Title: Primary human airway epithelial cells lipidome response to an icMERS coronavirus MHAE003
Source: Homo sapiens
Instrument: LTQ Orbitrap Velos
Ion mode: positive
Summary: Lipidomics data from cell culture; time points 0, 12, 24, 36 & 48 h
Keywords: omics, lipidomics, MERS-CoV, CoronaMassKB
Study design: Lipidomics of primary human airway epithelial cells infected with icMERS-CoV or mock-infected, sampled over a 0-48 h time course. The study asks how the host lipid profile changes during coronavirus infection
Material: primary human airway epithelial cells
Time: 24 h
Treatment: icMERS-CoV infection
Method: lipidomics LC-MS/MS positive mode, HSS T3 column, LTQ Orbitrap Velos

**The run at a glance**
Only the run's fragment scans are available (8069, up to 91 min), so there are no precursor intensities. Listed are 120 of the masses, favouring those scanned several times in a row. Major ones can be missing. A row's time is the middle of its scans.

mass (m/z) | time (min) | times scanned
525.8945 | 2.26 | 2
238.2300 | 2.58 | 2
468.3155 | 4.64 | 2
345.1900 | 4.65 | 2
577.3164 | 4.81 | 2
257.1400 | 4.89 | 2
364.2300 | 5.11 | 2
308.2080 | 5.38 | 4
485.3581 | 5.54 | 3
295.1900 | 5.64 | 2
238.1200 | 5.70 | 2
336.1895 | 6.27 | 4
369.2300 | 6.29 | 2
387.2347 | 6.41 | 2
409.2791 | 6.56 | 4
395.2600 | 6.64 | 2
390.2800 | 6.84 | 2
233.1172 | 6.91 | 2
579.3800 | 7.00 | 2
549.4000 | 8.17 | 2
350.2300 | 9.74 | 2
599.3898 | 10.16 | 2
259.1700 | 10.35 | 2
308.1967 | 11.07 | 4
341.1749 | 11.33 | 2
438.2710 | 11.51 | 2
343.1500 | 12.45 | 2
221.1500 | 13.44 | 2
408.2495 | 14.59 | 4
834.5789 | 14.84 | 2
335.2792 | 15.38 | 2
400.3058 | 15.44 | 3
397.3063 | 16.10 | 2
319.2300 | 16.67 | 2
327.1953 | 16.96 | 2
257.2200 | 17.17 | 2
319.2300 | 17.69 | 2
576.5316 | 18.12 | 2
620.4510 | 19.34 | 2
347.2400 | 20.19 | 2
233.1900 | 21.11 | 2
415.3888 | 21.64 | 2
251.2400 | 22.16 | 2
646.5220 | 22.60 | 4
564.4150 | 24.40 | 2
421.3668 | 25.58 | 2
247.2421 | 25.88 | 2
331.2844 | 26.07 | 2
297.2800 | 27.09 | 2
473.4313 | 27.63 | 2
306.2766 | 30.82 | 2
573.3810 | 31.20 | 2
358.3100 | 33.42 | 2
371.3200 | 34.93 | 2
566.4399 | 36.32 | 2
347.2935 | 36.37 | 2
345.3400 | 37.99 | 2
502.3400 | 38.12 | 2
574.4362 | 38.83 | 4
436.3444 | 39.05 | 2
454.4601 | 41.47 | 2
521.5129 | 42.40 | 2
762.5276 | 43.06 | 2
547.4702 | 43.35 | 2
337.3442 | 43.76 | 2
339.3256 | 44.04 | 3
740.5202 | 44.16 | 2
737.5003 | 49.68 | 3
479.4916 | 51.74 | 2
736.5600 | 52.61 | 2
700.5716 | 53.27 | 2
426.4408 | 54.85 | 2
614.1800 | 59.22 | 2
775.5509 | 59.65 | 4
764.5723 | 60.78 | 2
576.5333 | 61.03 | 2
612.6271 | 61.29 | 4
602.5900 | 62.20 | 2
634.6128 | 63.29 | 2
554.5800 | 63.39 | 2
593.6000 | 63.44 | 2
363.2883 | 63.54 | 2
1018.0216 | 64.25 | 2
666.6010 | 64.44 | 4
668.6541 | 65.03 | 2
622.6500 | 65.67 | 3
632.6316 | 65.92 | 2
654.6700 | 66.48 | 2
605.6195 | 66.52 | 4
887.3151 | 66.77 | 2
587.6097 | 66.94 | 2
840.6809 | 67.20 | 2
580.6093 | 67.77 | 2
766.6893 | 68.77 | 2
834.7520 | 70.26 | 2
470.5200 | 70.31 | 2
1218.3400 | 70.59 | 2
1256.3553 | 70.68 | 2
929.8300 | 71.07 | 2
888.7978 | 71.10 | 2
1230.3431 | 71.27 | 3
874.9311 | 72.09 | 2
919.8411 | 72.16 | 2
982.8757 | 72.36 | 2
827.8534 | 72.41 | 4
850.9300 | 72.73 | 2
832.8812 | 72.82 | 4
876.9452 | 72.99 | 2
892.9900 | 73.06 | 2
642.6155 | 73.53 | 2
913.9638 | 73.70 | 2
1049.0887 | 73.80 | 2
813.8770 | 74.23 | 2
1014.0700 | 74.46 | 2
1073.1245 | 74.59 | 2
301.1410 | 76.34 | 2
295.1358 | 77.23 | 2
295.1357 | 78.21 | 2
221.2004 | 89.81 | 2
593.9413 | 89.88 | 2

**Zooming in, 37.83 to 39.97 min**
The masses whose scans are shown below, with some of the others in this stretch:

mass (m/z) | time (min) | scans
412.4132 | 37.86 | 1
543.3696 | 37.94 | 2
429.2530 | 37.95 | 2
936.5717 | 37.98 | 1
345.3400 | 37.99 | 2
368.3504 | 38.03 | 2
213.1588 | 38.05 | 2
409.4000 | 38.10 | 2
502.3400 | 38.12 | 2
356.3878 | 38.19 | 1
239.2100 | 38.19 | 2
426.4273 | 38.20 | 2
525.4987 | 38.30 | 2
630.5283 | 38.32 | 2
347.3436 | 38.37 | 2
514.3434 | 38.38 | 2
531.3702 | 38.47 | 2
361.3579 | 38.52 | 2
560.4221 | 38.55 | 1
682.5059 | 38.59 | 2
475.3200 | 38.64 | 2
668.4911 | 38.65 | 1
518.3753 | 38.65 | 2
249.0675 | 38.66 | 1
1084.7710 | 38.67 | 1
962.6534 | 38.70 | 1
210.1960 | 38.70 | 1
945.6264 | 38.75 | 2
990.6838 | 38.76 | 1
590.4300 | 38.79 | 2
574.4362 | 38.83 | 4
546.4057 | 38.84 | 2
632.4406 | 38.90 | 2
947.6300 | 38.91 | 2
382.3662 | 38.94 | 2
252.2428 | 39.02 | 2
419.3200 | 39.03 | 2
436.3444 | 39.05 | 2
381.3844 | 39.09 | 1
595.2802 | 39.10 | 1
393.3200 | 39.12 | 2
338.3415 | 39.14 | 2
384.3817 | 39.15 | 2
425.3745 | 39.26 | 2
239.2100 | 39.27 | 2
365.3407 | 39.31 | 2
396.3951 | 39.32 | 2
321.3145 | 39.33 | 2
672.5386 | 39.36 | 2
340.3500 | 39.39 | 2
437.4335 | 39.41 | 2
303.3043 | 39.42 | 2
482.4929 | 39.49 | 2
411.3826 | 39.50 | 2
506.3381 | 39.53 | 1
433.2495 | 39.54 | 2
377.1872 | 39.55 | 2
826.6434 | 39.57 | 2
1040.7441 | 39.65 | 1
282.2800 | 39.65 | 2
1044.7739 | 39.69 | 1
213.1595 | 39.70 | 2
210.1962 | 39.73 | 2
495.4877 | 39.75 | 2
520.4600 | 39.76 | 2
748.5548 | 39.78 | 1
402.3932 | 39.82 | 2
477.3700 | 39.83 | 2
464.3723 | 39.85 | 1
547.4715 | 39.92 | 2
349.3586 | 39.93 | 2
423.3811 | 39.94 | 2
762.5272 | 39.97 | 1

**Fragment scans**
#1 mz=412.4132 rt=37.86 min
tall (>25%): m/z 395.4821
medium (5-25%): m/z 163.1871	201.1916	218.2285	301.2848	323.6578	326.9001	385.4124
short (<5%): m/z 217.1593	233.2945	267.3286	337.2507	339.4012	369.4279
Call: Best ion formula, uncertain: C26H54NO2+. This scan alone may not settle the call. Much of the strong signal is not assigned to this ion.

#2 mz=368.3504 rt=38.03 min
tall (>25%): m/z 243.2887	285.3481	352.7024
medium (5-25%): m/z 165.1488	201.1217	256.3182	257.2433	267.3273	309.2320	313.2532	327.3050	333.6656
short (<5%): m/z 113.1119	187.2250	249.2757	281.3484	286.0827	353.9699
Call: Best ion formula, uncertain: C23H46NO2+. This scan alone may not settle the call. Much of the strong signal is not assigned to this ion.

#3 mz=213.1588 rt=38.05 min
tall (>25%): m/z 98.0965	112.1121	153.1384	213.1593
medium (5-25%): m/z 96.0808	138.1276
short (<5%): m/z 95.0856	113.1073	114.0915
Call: C11H21N2O2+; most likely C11H20N2O2 as [M+H]+. No structure assigned. (p = 0.90).
Annotated peaks: 96.0808 C6H10N+ loss of C5H11NO2; 98.0965 C6H12N+ loss of C5H9NO2; 112.1121 C7H14N+ loss of C4H7NO2; 138.1276 C9H16N+ loss of C2H5NO2; 153.1384 C9H17N2+ loss of C2H4O2; 213.1593 C11H21N2O2+ precursor

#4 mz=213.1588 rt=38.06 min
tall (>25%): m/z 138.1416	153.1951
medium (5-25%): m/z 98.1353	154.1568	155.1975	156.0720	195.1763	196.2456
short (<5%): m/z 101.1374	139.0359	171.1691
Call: Ion formula C11H21N2O2+; adduct and structure open. This scan alone may not settle the call. Much of the strong signal is not assigned to this ion.

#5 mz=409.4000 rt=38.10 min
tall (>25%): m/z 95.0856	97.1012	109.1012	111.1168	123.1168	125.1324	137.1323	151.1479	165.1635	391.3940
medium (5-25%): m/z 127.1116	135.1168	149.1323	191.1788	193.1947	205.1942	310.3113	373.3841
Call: C27H53O2+; most likely C27H52O2 as [M+H]+. No structure assigned. (p = 0.94).
Annotated peaks: 95.0856 C7H11+; 97.1012 C7H13+; 109.1012 C8H13+; 111.1168 C8H15+; 123.1168 C9H15+; 125.1324 C9H17+; 127.1116 C8H15O+; 135.1168 C10H15+; 137.1323 C10H17+; 149.1323 C11H17+; 151.1479 C11H19+; 165.1635 C12H21+; 191.1788 C14H23+; 193.1947 C14H25+; 205.1942 C15H25+; 373.3841 C27H49+ loss of 2 H2O; 391.3940 C27H51O+ loss of H2O

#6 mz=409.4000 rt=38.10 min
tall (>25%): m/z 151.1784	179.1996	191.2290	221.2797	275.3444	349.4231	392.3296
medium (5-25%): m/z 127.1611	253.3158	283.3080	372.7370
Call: Ion formula C27H53O2+; adduct and structure open. This scan alone may not settle the call. Much of the strong signal is not assigned to this ion.

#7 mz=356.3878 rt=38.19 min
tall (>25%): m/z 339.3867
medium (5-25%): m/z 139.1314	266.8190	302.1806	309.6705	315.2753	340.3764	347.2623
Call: Best ion formula, uncertain: C23H50NO+. (p = 0.85)

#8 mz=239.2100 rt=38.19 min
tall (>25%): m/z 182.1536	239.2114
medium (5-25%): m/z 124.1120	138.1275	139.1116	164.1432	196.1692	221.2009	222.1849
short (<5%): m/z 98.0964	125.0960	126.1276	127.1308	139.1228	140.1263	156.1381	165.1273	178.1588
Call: Ion formula C14H27N2O+; adduct and structure open. (p = 0.95).
Annotated peaks: 98.0964 C6H12N+ loss of C8H15NO; 124.1120 C8H14N+ loss of C6H13NO; 125.0960 C8H13O+ loss of C6H14N2; 126.1276 C8H16N+ loss of C6H11NO; 138.1275 C9H16N+ loss of C5H11NO; 139.1116 C9H15O+ loss of C5H12N2; 139.1228 C8H15N2+ loss of C6H12O; 164.1432 C11H18N+ loss of C3H9NO; 178.1588 C12H20N+ loss of C2H7NO; 182.1536 C11H20NO+ loss of C3H7N; 196.1692 C12H22NO+ loss of C2H5N; 221.2009 C14H25N2+ loss of H2O; 222.1849 C14H24NO+ loss of NH3; 239.2114 C14H27N2O+ precursor

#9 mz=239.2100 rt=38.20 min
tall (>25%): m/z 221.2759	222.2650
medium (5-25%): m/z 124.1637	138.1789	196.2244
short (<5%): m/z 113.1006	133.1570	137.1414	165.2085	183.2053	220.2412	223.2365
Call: Ion formula C14H27N2O+; adduct and structure open. This scan alone may not settle the call. Much of the strong signal is not assigned to this ion.

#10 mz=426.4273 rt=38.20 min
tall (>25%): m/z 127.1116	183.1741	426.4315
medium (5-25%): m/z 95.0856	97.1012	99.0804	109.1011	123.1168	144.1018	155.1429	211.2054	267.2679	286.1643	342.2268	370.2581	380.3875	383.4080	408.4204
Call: Best ion formula, uncertain: C27H56NO2+. The call may need more than this one scan. (p = 0.57).
Annotated peaks: 95.0856 C7H11+; 97.1012 C7H13+; 99.0804 C6H11O+; 109.1011 C8H13+; 123.1168 C9H15+; 127.1116 C8H15O+; 144.1018 C7H14NO2+; 155.1429 C10H19O+; 183.1741 C12H23O+; 211.2054 C14H27O+; 267.2679 C18H35O+ loss of C9H21NO; 380.3875 C25H50NO+ loss of C2H6O; 408.4204 C27H54NO+ loss of H2O; 426.4315 C27H56NO2+ precursor

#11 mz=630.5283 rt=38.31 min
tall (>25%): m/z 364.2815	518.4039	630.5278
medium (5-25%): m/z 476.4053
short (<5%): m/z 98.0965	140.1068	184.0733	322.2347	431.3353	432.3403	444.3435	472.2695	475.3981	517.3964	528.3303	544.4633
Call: Reads as inorganic or metal-containing ion. This scan alone may not settle the call. (p = 0.77)

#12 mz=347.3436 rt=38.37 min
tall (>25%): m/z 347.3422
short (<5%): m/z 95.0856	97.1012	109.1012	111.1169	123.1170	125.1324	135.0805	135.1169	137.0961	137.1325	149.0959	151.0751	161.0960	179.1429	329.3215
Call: Fragments with one fitting formula: 137.1325 C10H17+, 135.1169 C10H15+, 125.1324 C9H17+, 123.1170 C9H15+, 111.1169 C8H15+, 109.1012 C8H13+, 97.1012 C7H13+, 95.0856 C7H11+. Formula: undetermined. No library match.

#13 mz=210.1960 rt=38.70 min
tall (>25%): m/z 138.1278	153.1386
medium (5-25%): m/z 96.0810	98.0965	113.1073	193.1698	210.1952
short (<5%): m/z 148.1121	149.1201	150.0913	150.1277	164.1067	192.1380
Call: C12H24N3+; most likely C12H23N3 as [M+H]+. No structure assigned. (p = 0.85).
Annotated peaks: 96.0810 C6H10N+ loss of C6H14N2; 98.0965 C6H12N+ loss of C6H12N2; 113.1073 C6H13N2+ loss of C6H11N; 138.1278 C9H16N+ loss of C3H8N2; 153.1386 C9H17N2+ loss of C3H7N; 193.1698 C12H21N2+ loss of NH3; 210.1952 C12H24N3+ precursor

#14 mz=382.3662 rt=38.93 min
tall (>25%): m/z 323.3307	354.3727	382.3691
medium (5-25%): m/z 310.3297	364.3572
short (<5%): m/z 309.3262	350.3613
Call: C24H48NO2+; most likely C24H47NO2 as [M+H]+. No structure assigned. (p = 0.93).
Annotated peaks: 323.3307 C22H43O+ loss of C2H5NO; 354.3727 C23H48NO+ loss of CO; 364.3572 C24H46NO+ loss of H2O; 382.3691 C24H48NO2+ precursor

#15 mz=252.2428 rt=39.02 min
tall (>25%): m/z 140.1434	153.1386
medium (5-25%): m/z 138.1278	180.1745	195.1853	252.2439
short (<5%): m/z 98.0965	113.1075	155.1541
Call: C15H30N3+; most likely C15H29N3 as [M+H]+. No structure assigned. (p = 0.98).
Annotated peaks: 98.0965 C6H12N+ loss of C9H18N2; 138.1278 C9H16N+ loss of C6H14N2; 140.1434 C9H18N+ loss of C6H12N2; 153.1386 C9H17N2+ loss of C6H13N; 155.1541 C9H19N2+ loss of C6H11N; 180.1745 C12H22N+ loss of C3H8N2; 195.1853 C12H23N2+ loss of C3H7N; 252.2439 C15H30N3+ precursor

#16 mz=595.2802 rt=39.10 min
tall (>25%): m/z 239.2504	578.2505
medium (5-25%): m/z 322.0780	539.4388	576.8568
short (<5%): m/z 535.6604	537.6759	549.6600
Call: Tentative formulas, best first: C36H39N2O6+, score 0.25; C33H40FN2O7+, score 0.11; C28H43N4O8S+, score 0.10. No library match.

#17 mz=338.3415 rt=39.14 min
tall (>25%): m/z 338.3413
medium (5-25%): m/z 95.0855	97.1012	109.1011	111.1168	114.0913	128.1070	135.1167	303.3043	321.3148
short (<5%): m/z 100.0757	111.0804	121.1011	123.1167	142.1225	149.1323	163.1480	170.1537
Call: [M+H]+ of FA 22:1 amide, C22H43NO; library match, given at the level the spectrum supports. The chain is known only by its carbons and double bonds.
Annotated peaks: 97.1012 C7H13+; 109.1011 C8H13+; 111.1168 C8H15+; 114.0913 C6H12NO+; 121.1011 C9H13+; 123.1167 C9H15+; 128.1070 C7H14NO+; 135.1167 C10H15+; 142.1225 C8H16NO+ loss of C14H28; 149.1323 C11H17+; 163.1480 C12H19+; 170.1537 C10H20NO+ loss of C12H24; 303.3043 C22H39+ loss of H2O + NH3; 321.3148 C22H41O+ loss of NH3; 338.3413 C22H44NO+ precursor

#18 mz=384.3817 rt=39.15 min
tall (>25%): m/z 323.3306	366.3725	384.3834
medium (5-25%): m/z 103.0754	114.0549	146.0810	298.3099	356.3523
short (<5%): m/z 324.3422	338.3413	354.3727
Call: C24H50NO2+; most likely C24H49NO2 as [M+H]+. No structure assigned. (p = 0.79).
Structure candidates for C24H49NO2 [M+H]+, most likely first: NAE 22:0, CCCCCCCCCCCCCCCCCCCCCC(=O)NCCO 29%; something else 71%
Annotated peaks: 103.0754 C5H11O2+; 298.3099 C19H40NO+ loss of C5H10O; 323.3306 C22H43O+ loss of C2H7NO; 356.3523 C22H46NO2+ loss of C2H4; 366.3725 C24H48NO+ loss of H2O; 384.3834 C24H50NO2+ precursor

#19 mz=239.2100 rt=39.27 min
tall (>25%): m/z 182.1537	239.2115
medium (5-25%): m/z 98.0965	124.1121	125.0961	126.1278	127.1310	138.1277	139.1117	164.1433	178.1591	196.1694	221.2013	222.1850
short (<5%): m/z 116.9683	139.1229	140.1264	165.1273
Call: Ion formula C14H27N2O+; adduct and structure open. (p = 0.95).
Annotated peaks: 98.0965 C6H12N+ loss of C8H15NO; 124.1121 C8H14N+ loss of C6H13NO; 125.0961 C8H13O+ loss of C6H14N2; 126.1278 C8H16N+ loss of C6H11NO; 138.1277 C9H16N+ loss of C5H11NO; 139.1117 C9H15O+ loss of C5H12N2; 139.1229 C8H15N2+ loss of C6H12O; 164.1433 C11H18N+ loss of C3H9NO; 165.1273 C11H17O+ loss of C3H10N2; 178.1591 C12H20N+ loss of C2H7NO; 182.1537 C11H20NO+ loss of C3H7N; 196.1694 C12H22NO+ loss of C2H5N; 221.2013 C14H25N2+ loss of H2O; 222.1850 C14H24NO+ loss of NH3; 239.2115 C14H27N2O+ precursor

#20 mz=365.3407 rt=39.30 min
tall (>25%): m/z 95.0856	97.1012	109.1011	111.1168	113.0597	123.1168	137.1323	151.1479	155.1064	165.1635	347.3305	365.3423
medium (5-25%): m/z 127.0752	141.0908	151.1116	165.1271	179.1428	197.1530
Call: Ion formula C24H45O2+; adduct and structure open. (p = 0.96).
Annotated peaks: 95.0856 C7H11+; 97.1012 C7H13+; 109.1011 C8H13+; 111.1168 C8H15+; 113.0597 C6H9O2+; 123.1168 C9H15+; 127.0752 C7H11O2+; 137.1323 C10H17+; 141.0908 C8H13O2+; 151.1116 C10H15O+; 151.1479 C11H19+; 155.1064 C9H15O2+; 165.1271 C11H17O+; 165.1635 C12H21+; 179.1428 C12H19O+ loss of C12H26O; 197.1530 C12H21O2+ loss of C12H24; 347.3305 C24H43O+ loss of H2O; 365.3423 C24H45O2+ precursor

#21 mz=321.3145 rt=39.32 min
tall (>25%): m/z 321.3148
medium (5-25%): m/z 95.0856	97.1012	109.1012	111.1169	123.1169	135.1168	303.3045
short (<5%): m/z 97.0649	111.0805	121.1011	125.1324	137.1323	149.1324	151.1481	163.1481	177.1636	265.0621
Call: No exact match. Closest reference: Lactobacillic acid, CCCCCCC1CC1CCCCCCCCCC(=O)O ([M+H-H2O]+ 279.2682), shifted by +42.0470 (+C3H6). 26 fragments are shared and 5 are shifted. Ion formula C22H41O+.
Annotated peaks: 95.0856 C7H11+; 97.0649 C6H9O+; 97.1012 C7H13+; 109.1012 C8H13+; 111.0805 C7H11O+; 111.1169 C8H15+; 121.1011 C9H13+; 123.1169 C9H15+ loss of C13H26O; 125.1324 C9H17+ loss of C13H24O; 135.1168 C10H15+ loss of C12H26O; 137.1323 C10H17+ loss of C12H24O; 149.1324 C11H17+ loss of C11H24O; 151.1481 C11H19+ loss of C11H22O; 163.1481 C12H19+ loss of C10H22O; 177.1636 C13H21+ loss of C9H20O; 303.3045 C22H39+ loss of H2O; 321.3148 C22H41O+ precursor

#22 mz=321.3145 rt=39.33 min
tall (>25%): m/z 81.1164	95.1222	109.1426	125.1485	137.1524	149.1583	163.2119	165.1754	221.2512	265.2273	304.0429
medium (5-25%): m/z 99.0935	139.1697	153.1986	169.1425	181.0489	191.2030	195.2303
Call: Ion formula C22H41O+; adduct and structure open. This scan alone may not settle the call. Much of the strong signal is not assigned to this ion.

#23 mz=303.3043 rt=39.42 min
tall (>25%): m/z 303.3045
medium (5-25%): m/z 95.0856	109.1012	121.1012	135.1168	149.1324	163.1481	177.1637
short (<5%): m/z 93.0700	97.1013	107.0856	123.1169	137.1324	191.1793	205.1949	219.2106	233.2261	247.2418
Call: Ion formula C22H39+; adduct and structure open. (p = 1.00).
Structure candidates for C22H38 [M+H]+, most likely first: CCC=CCC=CCC=CCC=CCCCCCCCCC (in silico) 11%; something else 89%
Annotated peaks: 93.0700 C7H9+; 95.0856 C7H11+; 97.1013 C7H13+; 107.0856 C8H11+ loss of C14H28; 109.1012 C8H13+ loss of C14H26; 121.1012 C9H13+ loss of C13H26; 123.1169 C9H15+ loss of C13H24; 135.1168 C10H15+ loss of C12H24; 137.1324 C10H17+ loss of C12H22; 149.1324 C11H17+ loss of C11H22; 163.1481 C12H19+ loss of C10H20; 177.1637 C13H21+ loss of C9H18; 191.1793 C14H23+ loss of C8H16; 205.1949 C15H25+ loss of C7H14; 219.2106 C16H27+ loss of C6H12; 233.2261 C17H29+ loss of C5H10; 247.2418 C18H31+ loss of C4H8; 303.3045 C22H39+ precursor

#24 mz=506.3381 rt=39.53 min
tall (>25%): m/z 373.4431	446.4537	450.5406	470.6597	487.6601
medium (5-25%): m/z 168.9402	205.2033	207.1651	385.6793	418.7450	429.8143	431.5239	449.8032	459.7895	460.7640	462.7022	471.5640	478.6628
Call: Best ion formula, uncertain: C29H49NO4P+. Another ion of the same compound would help confirm this.

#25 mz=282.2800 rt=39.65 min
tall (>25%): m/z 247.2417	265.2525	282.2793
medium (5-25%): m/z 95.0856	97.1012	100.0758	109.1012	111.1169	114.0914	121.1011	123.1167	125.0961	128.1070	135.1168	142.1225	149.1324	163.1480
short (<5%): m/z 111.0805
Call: C18H35NO, seen as [M+H]+: FA 18:1 amide.
Annotated peaks: 95.0856 C7H11+ loss of C11H25NO; 97.1012 C7H13+ loss of C11H23NO; 100.0758 C5H10NO+ loss of C13H26; 109.1012 C8H13+ loss of C10H23NO; 111.0805 C7H11O+ loss of C11H25N; 111.1169 C8H15+ loss of C10H21NO; 114.0914 C6H12NO+ loss of C12H24; 121.1011 C9H13+; 123.1167 C9H15+ loss of C9H21NO; 125.0961 C8H13O+ loss of C10H23N; 128.1070 C7H14NO+ loss of C11H22; 135.1168 C10H15+; 142.1225 C8H16NO+ loss of C10H20; 149.1324 C11H17+; 247.2417 C18H31+ loss of H2O + NH3; 265.2525 C18H33O+ loss of NH3; 282.2793 C18H36NO+ precursor

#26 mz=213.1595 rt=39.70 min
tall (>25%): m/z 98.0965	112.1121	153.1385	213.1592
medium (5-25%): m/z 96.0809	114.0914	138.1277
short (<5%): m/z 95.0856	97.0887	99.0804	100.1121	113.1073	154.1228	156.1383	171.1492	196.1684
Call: C11H21N2O2+; most likely C11H20N2O2 as [M+H]+. No structure assigned. (p = 0.90).
Annotated peaks: 96.0809 C6H10N+ loss of C5H11NO2; 98.0965 C6H12N+ loss of C5H9NO2; 112.1121 C7H14N+ loss of C4H7NO2; 114.0914 C6H12NO+ loss of C5H9NO; 138.1277 C9H16N+ loss of C2H5NO2; 153.1385 C9H17N2+ loss of C2H4O2; 213.1592 C11H21N2O2+ precursor

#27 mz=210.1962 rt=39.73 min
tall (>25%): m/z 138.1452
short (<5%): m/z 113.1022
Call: Ion formula C12H24N3+; adduct and structure open. This scan alone may not settle the call. Much of the strong signal is not assigned to this ion.

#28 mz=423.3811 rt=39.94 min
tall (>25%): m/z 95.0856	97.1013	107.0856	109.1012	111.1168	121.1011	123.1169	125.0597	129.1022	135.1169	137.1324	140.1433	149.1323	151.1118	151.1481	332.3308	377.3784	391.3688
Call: Mass differences fit CH2O2 to 377.3784. Fragments with one fitting formula: 151.1481 C11H19+, 149.1323 C11H17+, 140.1433 C9H18N+, 137.1324 C10H17+, 135.1169 C10H15+, 123.1169 C9H15+, 121.1011 C9H13+, 111.1168 C8H15+, 109.1012 C8H13+, 107.0856 C8H11+, 97.1013 C7H13+, 95.0856 C7H11+. Formula: undetermined. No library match.

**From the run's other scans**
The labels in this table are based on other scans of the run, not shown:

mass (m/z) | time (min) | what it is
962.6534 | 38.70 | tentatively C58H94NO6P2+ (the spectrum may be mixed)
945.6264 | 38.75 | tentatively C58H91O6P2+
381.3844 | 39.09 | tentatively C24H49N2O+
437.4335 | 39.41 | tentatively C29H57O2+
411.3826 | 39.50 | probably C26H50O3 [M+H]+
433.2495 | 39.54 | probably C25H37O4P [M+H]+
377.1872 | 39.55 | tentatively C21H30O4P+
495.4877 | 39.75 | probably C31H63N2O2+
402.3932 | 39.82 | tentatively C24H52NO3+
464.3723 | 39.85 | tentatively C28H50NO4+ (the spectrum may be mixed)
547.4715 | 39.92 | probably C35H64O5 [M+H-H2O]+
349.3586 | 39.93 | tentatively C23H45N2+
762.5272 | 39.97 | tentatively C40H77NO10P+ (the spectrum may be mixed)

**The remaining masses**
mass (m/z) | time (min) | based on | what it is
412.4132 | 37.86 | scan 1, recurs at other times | tentatively C26H54NO2+ (the spectrum may be mixed) (perhaps background, or a peak's tail)
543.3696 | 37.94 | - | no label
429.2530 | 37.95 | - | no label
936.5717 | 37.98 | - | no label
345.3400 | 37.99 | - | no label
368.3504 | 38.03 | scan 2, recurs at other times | tentatively C23H46NO2+ (the spectrum may be mixed) (perhaps background, or a peak's tail)
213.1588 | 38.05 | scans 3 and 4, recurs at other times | probably C11H20N2O2 [M+H]+ (perhaps background, or a peak's tail)
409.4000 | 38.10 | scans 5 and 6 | probably C27H52O2 [M+H]+
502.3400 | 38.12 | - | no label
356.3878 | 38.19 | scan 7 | tentatively C23H50NO+
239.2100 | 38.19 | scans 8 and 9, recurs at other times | C14H27N2O+ (perhaps background, or a peak's tail)
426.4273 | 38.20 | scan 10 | tentatively C27H56NO2+
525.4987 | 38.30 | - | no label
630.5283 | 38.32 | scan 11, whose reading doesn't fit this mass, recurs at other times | no label (perhaps background, or a peak's tail)
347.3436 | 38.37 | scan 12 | no label
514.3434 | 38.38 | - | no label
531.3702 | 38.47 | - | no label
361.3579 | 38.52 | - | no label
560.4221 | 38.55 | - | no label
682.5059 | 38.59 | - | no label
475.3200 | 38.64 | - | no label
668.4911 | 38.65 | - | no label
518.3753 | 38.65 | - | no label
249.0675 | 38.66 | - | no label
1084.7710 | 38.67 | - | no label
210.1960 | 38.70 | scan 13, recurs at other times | probably C12H23N3 [M+H]+ (perhaps background, or a peak's tail)
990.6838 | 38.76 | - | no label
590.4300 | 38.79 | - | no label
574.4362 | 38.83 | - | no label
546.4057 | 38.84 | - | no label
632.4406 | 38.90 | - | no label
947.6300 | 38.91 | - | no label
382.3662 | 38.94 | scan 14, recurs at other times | probably C24H47NO2 [M+H]+ (perhaps background, or a peak's tail)
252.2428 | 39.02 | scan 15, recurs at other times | probably C15H29N3 [M+H]+ (perhaps background, or a peak's tail)
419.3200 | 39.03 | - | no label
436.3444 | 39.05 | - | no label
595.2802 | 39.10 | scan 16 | no label
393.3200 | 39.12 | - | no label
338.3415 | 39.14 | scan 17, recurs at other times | putatively FA 22:1 amide, C22H43NO [M+H]+, usually a lab contaminant (perhaps background, or a peak's tail)
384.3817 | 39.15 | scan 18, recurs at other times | probably C24H49NO2 [M+H]+ (perhaps background, or a peak's tail)
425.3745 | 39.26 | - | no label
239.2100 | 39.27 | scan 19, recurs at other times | C14H27N2O+ (perhaps background, or a peak's tail)
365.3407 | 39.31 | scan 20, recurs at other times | C24H45O2+ (perhaps background, or a peak's tail)
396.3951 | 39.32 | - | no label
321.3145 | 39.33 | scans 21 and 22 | C22H41O+
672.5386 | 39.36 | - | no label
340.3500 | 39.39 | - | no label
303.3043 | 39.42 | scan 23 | C22H39+
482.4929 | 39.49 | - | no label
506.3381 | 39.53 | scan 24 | tentatively C29H49NO4P+
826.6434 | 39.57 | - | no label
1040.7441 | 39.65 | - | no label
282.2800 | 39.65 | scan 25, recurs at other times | putatively FA 18:1 amide, C18H35NO [M+H]+, usually a lab contaminant (perhaps background, or a peak's tail)
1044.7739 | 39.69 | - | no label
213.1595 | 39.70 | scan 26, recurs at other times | probably C11H20N2O2 [M+H]+ (perhaps background, or a peak's tail)
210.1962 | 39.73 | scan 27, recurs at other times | probably C12H24N3+ (the spectrum may be mixed) (perhaps background, or a peak's tail)
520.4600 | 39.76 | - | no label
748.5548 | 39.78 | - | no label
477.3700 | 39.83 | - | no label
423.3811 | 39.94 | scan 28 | no label